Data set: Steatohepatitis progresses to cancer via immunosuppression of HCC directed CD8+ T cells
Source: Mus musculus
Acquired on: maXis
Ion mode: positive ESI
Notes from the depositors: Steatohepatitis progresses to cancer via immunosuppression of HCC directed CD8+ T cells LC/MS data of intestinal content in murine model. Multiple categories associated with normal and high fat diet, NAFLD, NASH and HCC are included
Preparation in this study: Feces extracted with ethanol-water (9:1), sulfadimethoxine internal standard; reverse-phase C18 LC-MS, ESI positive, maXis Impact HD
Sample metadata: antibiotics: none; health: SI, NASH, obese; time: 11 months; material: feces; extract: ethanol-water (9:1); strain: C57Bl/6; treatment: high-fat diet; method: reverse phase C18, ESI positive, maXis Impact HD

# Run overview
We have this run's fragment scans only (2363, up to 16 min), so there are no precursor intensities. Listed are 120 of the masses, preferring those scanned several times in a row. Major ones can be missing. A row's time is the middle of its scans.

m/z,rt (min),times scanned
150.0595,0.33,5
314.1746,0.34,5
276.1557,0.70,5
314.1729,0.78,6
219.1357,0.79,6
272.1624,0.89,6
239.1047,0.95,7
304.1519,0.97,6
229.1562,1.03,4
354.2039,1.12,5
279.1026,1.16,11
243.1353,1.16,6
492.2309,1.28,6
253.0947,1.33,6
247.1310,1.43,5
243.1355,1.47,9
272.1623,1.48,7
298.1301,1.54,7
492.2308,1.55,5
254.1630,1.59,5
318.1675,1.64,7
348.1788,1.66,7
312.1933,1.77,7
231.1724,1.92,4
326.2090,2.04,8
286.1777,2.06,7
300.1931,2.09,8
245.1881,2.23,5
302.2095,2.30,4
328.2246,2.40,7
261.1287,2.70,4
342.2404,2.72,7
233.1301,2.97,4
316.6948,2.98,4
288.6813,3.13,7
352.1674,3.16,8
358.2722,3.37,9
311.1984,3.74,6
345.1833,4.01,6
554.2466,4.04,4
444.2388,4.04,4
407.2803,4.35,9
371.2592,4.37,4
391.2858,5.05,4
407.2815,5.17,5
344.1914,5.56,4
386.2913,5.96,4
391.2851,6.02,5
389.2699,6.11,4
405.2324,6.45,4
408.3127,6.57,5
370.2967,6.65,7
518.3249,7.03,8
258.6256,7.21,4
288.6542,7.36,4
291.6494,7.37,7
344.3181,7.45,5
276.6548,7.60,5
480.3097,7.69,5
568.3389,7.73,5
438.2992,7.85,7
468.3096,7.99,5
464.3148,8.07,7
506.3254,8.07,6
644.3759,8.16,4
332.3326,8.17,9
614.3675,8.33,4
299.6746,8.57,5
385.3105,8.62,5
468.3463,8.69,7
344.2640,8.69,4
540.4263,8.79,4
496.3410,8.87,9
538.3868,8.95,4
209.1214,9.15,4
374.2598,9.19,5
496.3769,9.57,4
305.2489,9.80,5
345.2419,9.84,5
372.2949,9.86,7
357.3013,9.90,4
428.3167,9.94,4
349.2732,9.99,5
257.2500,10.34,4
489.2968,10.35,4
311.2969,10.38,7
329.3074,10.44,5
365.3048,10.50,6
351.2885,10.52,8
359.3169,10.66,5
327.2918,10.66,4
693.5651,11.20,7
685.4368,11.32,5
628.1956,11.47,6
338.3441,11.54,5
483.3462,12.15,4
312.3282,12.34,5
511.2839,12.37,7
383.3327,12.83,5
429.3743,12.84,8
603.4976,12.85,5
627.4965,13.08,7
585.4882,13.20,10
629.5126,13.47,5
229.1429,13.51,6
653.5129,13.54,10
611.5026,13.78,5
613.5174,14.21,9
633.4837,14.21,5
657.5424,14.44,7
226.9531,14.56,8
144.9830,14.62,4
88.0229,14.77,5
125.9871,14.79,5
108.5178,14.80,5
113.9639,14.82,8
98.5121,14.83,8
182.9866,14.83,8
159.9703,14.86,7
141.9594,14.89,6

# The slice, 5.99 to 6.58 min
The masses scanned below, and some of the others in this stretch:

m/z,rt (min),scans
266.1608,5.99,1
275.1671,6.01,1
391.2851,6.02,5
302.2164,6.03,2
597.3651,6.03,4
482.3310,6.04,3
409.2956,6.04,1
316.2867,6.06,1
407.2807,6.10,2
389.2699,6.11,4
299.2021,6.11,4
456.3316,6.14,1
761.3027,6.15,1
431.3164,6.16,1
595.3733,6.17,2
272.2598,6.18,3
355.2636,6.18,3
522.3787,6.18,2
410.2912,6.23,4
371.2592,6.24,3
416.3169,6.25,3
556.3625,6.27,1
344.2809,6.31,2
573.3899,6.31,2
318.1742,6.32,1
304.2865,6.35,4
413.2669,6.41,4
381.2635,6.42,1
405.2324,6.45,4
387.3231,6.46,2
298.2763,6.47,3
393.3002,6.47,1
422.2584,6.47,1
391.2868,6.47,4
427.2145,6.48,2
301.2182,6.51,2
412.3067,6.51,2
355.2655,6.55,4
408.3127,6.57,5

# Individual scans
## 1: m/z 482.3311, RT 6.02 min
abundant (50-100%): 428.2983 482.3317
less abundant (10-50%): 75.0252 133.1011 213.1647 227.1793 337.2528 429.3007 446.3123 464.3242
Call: Tentatively CSCCNC(=O)CCC(C)C1CCC2C3C(O)CC4CC(O)CCC4(C)C3CC(O)C12C or a related isomer (C27H47NO4S, [M+H]+). Likely class: Steroids and steroid derivatives.
Structure candidates for C27H47NO4S [M+H]+, most likely first: CSCCNC(=O)CCC(C)C1CCC2C3C(O)CC4CC(O)CCC4(C)C3CC(O)C12C, p=0.41; CSCCNC(=O)CCC(C)C1CCC2C3C(O)C(O)C4CC(O)CCC4(C)C3CCC12C, p=0.12; not listed, p=0.47
Fragment ions: 482.3317 C27H48NO4S+ precursor; 464.3242 C27H46NO3S+ (H2O lost); 446.3123 C27H44NO2S+ (2 H2O lost); 428.2983 C27H42NOS+ (3 H2O lost); 337.2528 C24H33O+; 227.1793 C17H23+; 213.1647 C16H21+; 133.1011 C10H13+; 75.0252 C3H7S+

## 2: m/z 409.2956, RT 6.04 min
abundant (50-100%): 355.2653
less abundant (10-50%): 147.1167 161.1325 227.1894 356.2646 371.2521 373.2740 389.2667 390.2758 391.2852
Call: Ion formula C24H41O5+; adduct and structure open. Likely class: Steroids and steroid derivatives.
Structure candidates for C24H40O5 [M+H]+, most likely first: Muricholic acid, CC(CCC(=O)O)C1CCC2C3C(O)C(O)C4CC(O)CCC4(C)C3CCC12C, p=0.07; cholic acid, CC(CCC(=O)O)C1CCC2C3C(O)CC4CC(O)CCC4(C)C3CC(O)C12C, p=0.04; not listed, p=0.89
Fragment ions: 391.2852 C24H39O4+ (H2O lost); 373.2740 C24H37O3+ (2 H2O lost); 355.2653 C24H35O2+ (3 H2O lost); 161.1325 C12H17+; 147.1167 C11H15+

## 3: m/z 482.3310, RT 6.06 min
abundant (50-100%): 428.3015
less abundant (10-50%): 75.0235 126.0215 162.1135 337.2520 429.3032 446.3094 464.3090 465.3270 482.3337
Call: Tentatively CSCCNC(=O)CCC(C)C1CCC2C3C(O)CC4CC(O)CCC4(C)C3CC(O)C12C or a related isomer (C27H47NO4S, [M+H]+). Likely class: Steroids and steroid derivatives. This scan alone may not settle the call.
Structure candidates for C27H47NO4S [M+H]+, most likely first: CSCCNC(=O)CCC(C)C1CCC2C3C(O)CC4CC(O)CCC4(C)C3CC(O)C12C, p=0.37; CSCCNC(=O)CCC(C)C1CCC2C3C(O)C(O)C4CC(O)CCC4(C)C3CCC12C, p=0.11; not listed, p=0.52
Fragment ions: 446.3094 C27H44NO2S+ (2 H2O lost); 428.3015 C27H42NOS+ (3 H2O lost); 337.2520 C24H33O+; 162.1135 C7H16NO3+; 126.0215 C2H8NO3S+

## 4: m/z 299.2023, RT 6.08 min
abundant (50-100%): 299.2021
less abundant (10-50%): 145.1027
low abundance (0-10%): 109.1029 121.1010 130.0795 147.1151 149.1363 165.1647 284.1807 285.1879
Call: Ion formula probably C20H27O2+.
Fragment ions: 299.2021 C20H27O2+ precursor; 285.1879 C19H25O2+ (CH2 lost); 165.1647 C12H21+; 145.1027 C11H13+; 121.1010 C9H13+; 109.1029 C8H13+

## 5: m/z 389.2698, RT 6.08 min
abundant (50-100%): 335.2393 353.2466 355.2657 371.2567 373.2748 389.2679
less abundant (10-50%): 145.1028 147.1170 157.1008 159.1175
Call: Ion formula C24H37O4+; adduct and structure open. Likely class: Steroids and steroid derivatives.
Fragment ions: 389.2679 C24H37O4+ precursor; 371.2567 C24H35O3+ (H2O lost); 353.2466 C24H33O2+ (2 H2O lost); 335.2393 C24H31O+ (3 H2O lost); 159.1175 C12H15+; 157.1008 C12H13+; 147.1170 C11H15+; 145.1028 C11H13+

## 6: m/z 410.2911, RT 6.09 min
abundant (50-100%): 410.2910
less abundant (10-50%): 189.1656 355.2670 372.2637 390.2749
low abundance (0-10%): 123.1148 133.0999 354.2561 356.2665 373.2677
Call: Ion formula C23H40NO5+; adduct and structure open. This scan alone may not settle the call.

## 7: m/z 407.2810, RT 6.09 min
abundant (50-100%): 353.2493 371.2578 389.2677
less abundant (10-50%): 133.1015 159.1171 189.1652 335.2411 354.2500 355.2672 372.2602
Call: Ion formula C24H39O5+; adduct and structure open.
Fragment ions: 389.2677 C24H37O4+ (H2O lost); 371.2578 C24H35O3+ (2 H2O lost); 353.2493 C24H33O2+ (3 H2O lost); 335.2411 C24H31O+; 189.1652 C14H21+; 159.1171 C12H15+; 133.1015 C10H13+

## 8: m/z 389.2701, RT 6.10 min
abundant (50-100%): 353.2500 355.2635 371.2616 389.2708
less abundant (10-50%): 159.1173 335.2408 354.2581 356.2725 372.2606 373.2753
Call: Ion formula C24H37O4+; adduct and structure open. Likely class: Steroids and steroid derivatives.
Fragment ions: 389.2708 C24H37O4+ precursor; 371.2616 C24H35O3+ (H2O lost); 353.2500 C24H33O2+ (2 H2O lost); 335.2408 C24H31O+ (3 H2O lost); 159.1173 C12H15+

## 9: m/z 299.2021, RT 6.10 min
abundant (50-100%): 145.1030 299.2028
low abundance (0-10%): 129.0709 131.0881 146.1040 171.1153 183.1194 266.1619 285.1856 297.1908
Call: Ion formula probably C20H27O2+.
Fragment ions: 299.2028 C20H27O2+ precursor; 285.1856 C19H25O2+ (CH2 lost); 183.1194 C14H15+; 145.1030 C11H13+; 129.0709 C10H9+

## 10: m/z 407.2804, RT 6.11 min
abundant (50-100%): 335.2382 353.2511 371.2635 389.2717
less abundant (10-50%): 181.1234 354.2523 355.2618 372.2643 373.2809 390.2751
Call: Ion formula C24H39O5+; adduct and structure open. Likely class: Steroids and steroid derivatives.
Fragment ions: 389.2717 C24H37O4+ (H2O lost); 371.2635 C24H35O3+ (2 H2O lost); 353.2511 C24H33O2+ (3 H2O lost); 335.2382 C24H31O+; 181.1234 C11H17O2+

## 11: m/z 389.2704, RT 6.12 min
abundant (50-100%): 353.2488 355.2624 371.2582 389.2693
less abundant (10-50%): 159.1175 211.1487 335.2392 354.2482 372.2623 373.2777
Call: Ion formula C24H37O4+; adduct and structure open. Likely class: Steroids and steroid derivatives.
Fragment ions: 389.2693 C24H37O4+ precursor; 371.2582 C24H35O3+ (H2O lost); 353.2488 C24H33O2+ (2 H2O lost); 335.2392 C24H31O+ (3 H2O lost); 211.1487 C16H19+; 159.1175 C12H15+

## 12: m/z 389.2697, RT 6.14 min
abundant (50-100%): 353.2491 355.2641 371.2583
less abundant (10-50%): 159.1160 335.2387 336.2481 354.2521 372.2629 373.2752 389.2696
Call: Ion formula C24H37O4+; adduct and structure open.
Fragment ions: 389.2696 C24H37O4+ precursor; 371.2583 C24H35O3+ (H2O lost); 353.2491 C24H33O2+ (2 H2O lost); 335.2387 C24H31O+ (3 H2O lost); 159.1160 C12H15+

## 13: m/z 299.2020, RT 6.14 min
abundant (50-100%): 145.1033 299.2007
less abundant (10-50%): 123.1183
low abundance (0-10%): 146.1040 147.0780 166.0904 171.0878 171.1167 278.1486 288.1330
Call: Ion formula probably C20H27O2+.
Fragment ions: 299.2007 C20H27O2+ precursor; 171.1167 C13H15+; 145.1033 C11H13+; 123.1183 C9H15+

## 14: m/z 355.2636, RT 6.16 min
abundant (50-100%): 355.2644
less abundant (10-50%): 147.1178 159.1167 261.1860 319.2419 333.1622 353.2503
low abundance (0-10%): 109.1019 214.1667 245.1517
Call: Ion formula probably C24H35O2+.

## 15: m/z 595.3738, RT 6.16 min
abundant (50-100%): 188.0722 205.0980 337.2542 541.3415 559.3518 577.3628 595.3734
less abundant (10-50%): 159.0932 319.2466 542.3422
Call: [M+H]+ of C35H50N2O6. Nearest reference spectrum Trp-CA, CC(CCC(=O)NC(Cc1c[nH]c2ccccc12)C(=O)O)C1CCC2C3C(O)CC4CC(O)CCC4(C)C3CC(O)C12C; the fit is partial, so an isomer is as likely. The isomer Trp-bMCA (CC(CCC(=O)NC(Cc1c[nH]c2ccccc12)C(=O)O)C1CCC2C3C(O)C(O)C4CC(O)CCC4(C)C3CCC12C) fits about as well.
Fragment ions: 595.3734 C35H51N2O6+ precursor; 559.3518 C35H47N2O4+ (2 H2O lost); 541.3415 C35H45N2O3+ (3 H2O lost); 337.2542 C24H33O+; 205.0980 C11H13N2O2+; 188.0722 C11H10NO2+; 159.0932 C10H11N2+

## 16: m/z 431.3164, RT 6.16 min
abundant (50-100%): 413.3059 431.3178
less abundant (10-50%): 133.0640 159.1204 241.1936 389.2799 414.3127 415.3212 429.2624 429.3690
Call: Ion formula C27H43O4+; adduct and structure open.
Fragment ions: 431.3178 C27H43O4+ precursor; 413.3059 C27H41O3+ (H2O lost); 241.1936 C18H25+; 133.0640 C9H9O+

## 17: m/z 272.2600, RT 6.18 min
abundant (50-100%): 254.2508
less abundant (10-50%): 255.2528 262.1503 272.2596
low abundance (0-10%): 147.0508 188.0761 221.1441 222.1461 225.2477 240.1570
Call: Ion formula probably C16H34NO2+.
Fragment ions: 272.2596 C16H34NO2+ precursor; 254.2508 C16H32NO+ (H2O lost)

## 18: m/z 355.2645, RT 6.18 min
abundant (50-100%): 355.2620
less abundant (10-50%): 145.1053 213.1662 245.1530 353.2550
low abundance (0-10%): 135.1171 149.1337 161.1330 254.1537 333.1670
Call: Ion formula probably C24H35O2+.
Fragment ions: 355.2620 C24H35O2+ precursor; 245.1530 C16H21O2+; 213.1662 C16H21+; 161.1330 C12H17+; 149.1337 C11H17+; 135.1171 C10H15+

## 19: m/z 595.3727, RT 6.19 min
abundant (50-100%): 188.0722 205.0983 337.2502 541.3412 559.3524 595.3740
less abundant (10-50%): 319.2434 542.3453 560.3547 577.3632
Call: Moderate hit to Trp-CA, CC(CCC(=O)NC(Cc1c[nH]c2ccccc12)C(=O)O)C1CCC2C3C(O)CC4CC(O)CCC4(C)C3CC(O)C12C; C35H50N2O6 as [M+H]+. The formula is firmer than the structure. Ambiguous: Trp-bMCA (CC(CCC(=O)NC(Cc1c[nH]c2ccccc12)C(=O)O)C1CCC2C3C(O)C(O)C4CC(O)CCC4(C)C3CCC12C) fits too.
Fragment ions: 595.3740 C35H51N2O6+ precursor; 559.3524 C35H47N2O4+ (2 H2O lost); 541.3412 C35H45N2O3+ (3 H2O lost); 319.2434 C24H31+; 205.0983 C11H13N2O2+; 188.0722 C11H10NO2+

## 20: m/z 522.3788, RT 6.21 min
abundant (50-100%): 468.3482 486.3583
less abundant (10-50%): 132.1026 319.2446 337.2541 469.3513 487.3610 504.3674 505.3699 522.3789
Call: Likely Leucocholic acid, CC(C)CC(NC(=O)CCC(C)C1CCC2C3C(O)CC4CC(O)CCC4(C)C3CC(O)C12C)C(=O)O or a close isomer (C30H51NO6, [M+H]+). Likely class: Steroids and steroid derivatives.
Structure candidates for C30H51NO6 [M+H]+, most likely first: Leucocholic acid, CC(C)CC(NC(=O)CCC(C)C1CCC2C3C(O)CC4CC(O)CCC4(C)C3CC(O)C12C)C(=O)O, p=0.32; Ile-CA, CCC(C)C(NC(=O)CCC(C)C1CCC2C3C(O)CC4CC(O)CCC4(C)C3CC(O)C12C)C(=O)O, p=0.09; CC(CCC(=O)NCCCCCC(=O)O)C1CCC2C3C(O)CC4CC(O)CCC4(C)C3CC(O)C12C, p=0.07; not listed, p=0.52
Fragment ions: 522.3789 C30H52NO6+ precursor; 504.3674 C30H50NO5+ (H2O lost); 486.3583 C30H48NO4+ (2 H2O lost); 468.3482 C30H46NO3+ (3 H2O lost); 132.1026 C6H14NO2+

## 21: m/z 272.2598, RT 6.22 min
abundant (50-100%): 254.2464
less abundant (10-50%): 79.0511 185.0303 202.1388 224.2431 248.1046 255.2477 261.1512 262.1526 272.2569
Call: Ion formula probably C16H34NO2+. Some main peaks are unassigned, so the spectrum may be mixed.

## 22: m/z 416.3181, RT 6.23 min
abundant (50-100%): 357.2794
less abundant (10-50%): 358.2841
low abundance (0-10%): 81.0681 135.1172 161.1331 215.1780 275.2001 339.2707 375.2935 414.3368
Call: Ion formula probably C26H42NO3+. This scan alone may not settle the call.
Fragment ions: 375.2935 C24H39O3+ (C2H3N lost); 357.2794 C24H37O2+ (C2H5NO lost); 339.2707 C24H35O+ (C2H7NO2 lost); 275.2001 C18H27O2+; 215.1780 C16H23+; 161.1331 C12H17+; 135.1172 C10H15+

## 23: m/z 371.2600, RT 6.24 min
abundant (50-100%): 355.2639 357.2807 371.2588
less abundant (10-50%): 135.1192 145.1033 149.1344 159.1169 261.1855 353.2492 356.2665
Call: Ion formula probably C24H35O3+.

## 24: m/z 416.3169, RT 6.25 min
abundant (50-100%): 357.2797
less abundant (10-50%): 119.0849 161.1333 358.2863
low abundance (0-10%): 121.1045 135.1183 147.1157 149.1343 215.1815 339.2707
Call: Ion formula C26H42NO3+; adduct and structure open. Likely class: Steroids and steroid derivatives. This scan alone may not settle the call.
Fragment ions: 357.2797 C24H37O2+ (C2H5NO lost); 339.2707 C24H35O+ (C2H7NO2 lost); 215.1815 C16H23+; 161.1333 C12H17+; 149.1343 C11H17+; 147.1157 C11H15+; 135.1183 C10H15+; 119.0849 C9H11+

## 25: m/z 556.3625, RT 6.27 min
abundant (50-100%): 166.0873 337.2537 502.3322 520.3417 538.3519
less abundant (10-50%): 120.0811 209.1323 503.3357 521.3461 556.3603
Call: Level 3: C33H49NO6 | [M+H]+ | Phe-CA or isomer | CC(CCC(=O)NC(Cc1ccccc1)C(=O)O)C1CCC2C3C(O)CC4CC(O)CCC4(C)C3CC(O)C12C.
Fragment ions: 556.3603 C33H50NO6+ precursor; 520.3417 C33H46NO4+ (2 H2O lost); 502.3322 C33H44NO3+ (3 H2O lost); 337.2537 C24H33O+; 209.1323 C16H17+; 166.0873 C9H12NO2+; 120.0811 C8H10N+

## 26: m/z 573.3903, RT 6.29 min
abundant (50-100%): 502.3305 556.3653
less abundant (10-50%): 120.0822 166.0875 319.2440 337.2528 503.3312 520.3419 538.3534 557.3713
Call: Comes out with scan 25, and the two masses fit one molecule, C33H49NO6, as [M+H]+ there and [M+NH4]+ here. Likely Phe-CA, CC(CCC(=O)NC(Cc1ccccc1)C(=O)O)C1CCC2C3C(O)CC4CC(O)CCC4(C)C3CC(O)C12C or a close isomer (C33H49NO6, [M+NH4]+).
Structure candidates for C33H49NO6 [M+NH4]+, most likely first: Phe-CA, CC(CCC(=O)NC(Cc1ccccc1)C(=O)O)C1CCC2C3C(O)CC4CC(O)CCC4(C)C3CC(O)C12C, p=0.21; not listed, p=0.79
Fragment ions: 556.3653 C33H50NO6+ (NH3 lost); 538.3534 C33H48NO5+ (H2O + NH3 lost); 520.3419 C33H46NO4+ (2 H2O + NH3 lost); 502.3305 C33H44NO3+; 319.2440 C24H31+; 166.0875 C9H12NO2+; 120.0822 C8H10N+

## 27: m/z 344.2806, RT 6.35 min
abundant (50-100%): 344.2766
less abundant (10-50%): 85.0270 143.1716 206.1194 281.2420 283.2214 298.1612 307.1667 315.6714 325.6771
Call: Ion formula probably C19H38NO4+. This scan alone may not settle the call. Some main peaks are unassigned, so the spectrum may be mixed.

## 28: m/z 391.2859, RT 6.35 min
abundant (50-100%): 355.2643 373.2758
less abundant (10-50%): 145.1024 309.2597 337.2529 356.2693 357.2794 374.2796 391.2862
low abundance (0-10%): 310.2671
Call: Formula C24H38O4, ion [M+H]+. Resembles 12-Ketolithocholic acid (CC(CCC(=O)O)C1CCC2C3CCC4CC(O)CCC4(C)C3CC(=O)C12C) but not peak for peak; possibly an isomer. Belongs to Lipids and lipid-like molecules / Steroids and steroid derivatives.
Fragment ions: 391.2862 C24H39O4+ precursor; 373.2758 C24H37O3+ (H2O lost); 355.2643 C24H35O2+ (2 H2O lost); 337.2529 C24H33O+ (3 H2O lost); 309.2597 C23H33+; 145.1024 C11H13+

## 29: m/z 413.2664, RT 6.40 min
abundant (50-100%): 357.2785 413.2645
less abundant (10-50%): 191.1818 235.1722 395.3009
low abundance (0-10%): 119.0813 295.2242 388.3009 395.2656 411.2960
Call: Appears at about the same time as scan 28, and the two masses fit one molecule, C24H38O4, as [M+H]+ there and [M+Na]+ here. The ion is then C24H38NaO4+.

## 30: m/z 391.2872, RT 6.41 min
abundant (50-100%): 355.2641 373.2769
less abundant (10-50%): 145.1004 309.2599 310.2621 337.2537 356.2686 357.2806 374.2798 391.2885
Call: [M+H]+ of C24H38O4. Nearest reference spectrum 12-Ketolithocholic acid, CC(CCC(=O)O)C1CCC2C3CCC4CC(O)CCC4(C)C3CC(=O)C12C; the fit is partial, so an isomer is as likely.
Fragment ions: 391.2885 C24H39O4+ precursor; 373.2769 C24H37O3+ (H2O lost); 355.2641 C24H35O2+ (2 H2O lost); 337.2537 C24H33O+ (3 H2O lost); 309.2599 C23H33+; 145.1004 C11H13+

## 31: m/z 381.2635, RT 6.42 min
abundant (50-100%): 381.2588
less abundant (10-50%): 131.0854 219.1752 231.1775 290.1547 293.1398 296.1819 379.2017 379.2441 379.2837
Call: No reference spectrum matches. Formula: undetermined.

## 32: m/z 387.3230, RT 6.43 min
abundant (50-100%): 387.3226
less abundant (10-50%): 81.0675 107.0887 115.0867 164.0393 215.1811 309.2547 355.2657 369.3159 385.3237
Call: Ion formula probably C21H43N2O4+. This scan alone may not settle the call.

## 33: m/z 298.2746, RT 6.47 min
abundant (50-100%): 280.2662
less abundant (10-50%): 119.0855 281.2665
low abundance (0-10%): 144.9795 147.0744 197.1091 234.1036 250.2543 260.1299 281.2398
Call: Ion formula C18H36NO2+; adduct and structure open.
Fragment ions: 280.2662 C18H34NO+ (H2O lost); 250.2543 C17H32N+ (CH4O2 lost); 119.0855 C9H11+

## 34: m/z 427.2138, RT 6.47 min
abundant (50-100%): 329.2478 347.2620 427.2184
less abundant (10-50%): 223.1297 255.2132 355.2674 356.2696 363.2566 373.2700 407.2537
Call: Ion formula probably C20H36NaO6S+. This scan alone may not settle the call.

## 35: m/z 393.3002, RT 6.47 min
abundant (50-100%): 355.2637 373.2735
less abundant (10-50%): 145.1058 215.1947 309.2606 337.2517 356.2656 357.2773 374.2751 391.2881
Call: Ion formula probably C24H41O4+.

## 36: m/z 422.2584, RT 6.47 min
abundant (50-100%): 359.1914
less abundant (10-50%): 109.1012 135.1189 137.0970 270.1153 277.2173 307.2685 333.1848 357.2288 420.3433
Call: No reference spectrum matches. Formula: undetermined. By mass alone: 135.1189 C10H15+.

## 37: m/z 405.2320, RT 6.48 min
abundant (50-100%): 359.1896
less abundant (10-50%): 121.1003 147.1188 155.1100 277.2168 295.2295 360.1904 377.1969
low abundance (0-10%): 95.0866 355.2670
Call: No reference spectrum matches. Formula: undetermined. Losses from the precursor: C2H6O to 359.1896. By mass alone: 95.0866 C7H11+.

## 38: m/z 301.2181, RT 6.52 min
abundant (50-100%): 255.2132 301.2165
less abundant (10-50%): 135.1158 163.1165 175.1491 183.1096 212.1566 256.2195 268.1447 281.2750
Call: Ion formula probably C20H29O2+.

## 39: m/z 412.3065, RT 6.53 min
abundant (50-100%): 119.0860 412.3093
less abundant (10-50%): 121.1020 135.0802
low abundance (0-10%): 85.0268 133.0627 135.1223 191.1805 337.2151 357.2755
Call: Ion formula probably C23H42NO5+. This scan alone may not settle the call.
Structure candidates for C23H38O5 [M+NH4]+, most likely first: Gemeprost, CCCCC(C)(C)C(O)C=CC1C(O)CC(=O)C1CCCCC=CC(=O)OC, p=0.17; not listed, p=0.83
Fragment ions: 412.3093 C23H42NO5+ precursor; 191.1805 C14H23+; 135.0802 C9H11O+; 121.1020 C9H13+; 119.0860 C9H11+; 85.0268 C4H5O2+

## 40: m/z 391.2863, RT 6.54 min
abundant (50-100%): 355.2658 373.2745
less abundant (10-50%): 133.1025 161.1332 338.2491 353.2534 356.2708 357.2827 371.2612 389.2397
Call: Ion formula C24H39O4+; adduct and structure open. Likely class: Steroids and steroid derivatives.
Fragment ions: 373.2745 C24H37O3+ (H2O lost); 355.2658 C24H35O2+ (2 H2O lost); 161.1332 C12H17+; 133.1025 C10H13+

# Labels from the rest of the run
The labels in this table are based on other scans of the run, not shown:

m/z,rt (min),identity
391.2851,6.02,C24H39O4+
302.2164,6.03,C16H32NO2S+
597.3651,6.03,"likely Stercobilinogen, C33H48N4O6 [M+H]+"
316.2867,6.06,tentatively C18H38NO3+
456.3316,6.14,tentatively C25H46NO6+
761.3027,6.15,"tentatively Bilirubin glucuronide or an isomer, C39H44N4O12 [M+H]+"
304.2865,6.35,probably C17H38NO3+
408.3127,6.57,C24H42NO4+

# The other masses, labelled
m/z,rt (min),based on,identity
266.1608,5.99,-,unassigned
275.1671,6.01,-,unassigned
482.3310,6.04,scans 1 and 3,"tentatively CSCCNC(=O)CCC(C)C1CCC2C3C(O)CC4CC(O)CCC4(C)C3CC(O)C12C or an isomer, C27H47NO4S [M+H]+"
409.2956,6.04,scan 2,C24H41O5+
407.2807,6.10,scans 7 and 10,C24H39O5+
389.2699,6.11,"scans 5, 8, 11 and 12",C24H37O4+
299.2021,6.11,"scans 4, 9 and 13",tentatively C20H27O2+
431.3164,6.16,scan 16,C27H43O4+
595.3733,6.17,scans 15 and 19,"tentatively Trp-CA or an isomer, C35H50N2O6 [M+H]+"
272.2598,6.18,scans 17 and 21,tentatively C16H34NO2+
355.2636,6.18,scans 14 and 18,tentatively C24H35O2+
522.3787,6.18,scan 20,"likely Leucocholic acid or an isomer, C30H51NO6 [M+H]+"
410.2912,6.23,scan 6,probably C23H40NO5+
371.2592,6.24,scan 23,tentatively C24H35O3+
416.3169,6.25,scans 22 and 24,tentatively C26H42NO3+
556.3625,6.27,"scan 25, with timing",probably [M+H]+ of the molecule that gives 573.3899 (likely Phe-CA or an isomer)
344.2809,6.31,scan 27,tentatively C19H38NO4+ (the spectrum may be mixed)
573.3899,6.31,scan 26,"likely Phe-CA or an isomer, C33H49NO6 [M+NH4]+"
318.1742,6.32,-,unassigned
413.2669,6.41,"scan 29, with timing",probably [M+Na]+ of the molecule that gives 391.2868 (tentatively 12-Ketolithocholic acid or an isomer)
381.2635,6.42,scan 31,unassigned
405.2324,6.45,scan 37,unassigned
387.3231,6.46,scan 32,tentatively C21H43N2O4+
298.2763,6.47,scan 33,C18H36NO2+
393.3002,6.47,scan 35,tentatively C24H41O4+
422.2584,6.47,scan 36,unassigned
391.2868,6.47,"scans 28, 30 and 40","tentatively 12-Ketolithocholic acid or an isomer, C24H38O4 [M+H]+"
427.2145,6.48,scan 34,tentatively C20H36NaO6S+
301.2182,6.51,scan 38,tentatively C20H29O2+
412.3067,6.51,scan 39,tentatively C23H42NO5+
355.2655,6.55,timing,probably [M+H-2H2O]+ of the molecule that gives 391.2868 (tentatively 12-Ketolithocholic acid or an isomer)

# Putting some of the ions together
- At 6.31 min, 2 masses probably come from one molecule, likely Phe-CA or an isomer (C33H49NO6): 573.3899 [M+NH4]+ and 556.3625 [M+H]+.
- At 6.47 min, 3 masses probably come from one molecule, tentatively 12-Ketolithocholic acid or an isomer (C24H38O4): 391.2868 [M+H]+, 413.2669 [M+Na]+ and 355.2655 [M+H-2H2O]+.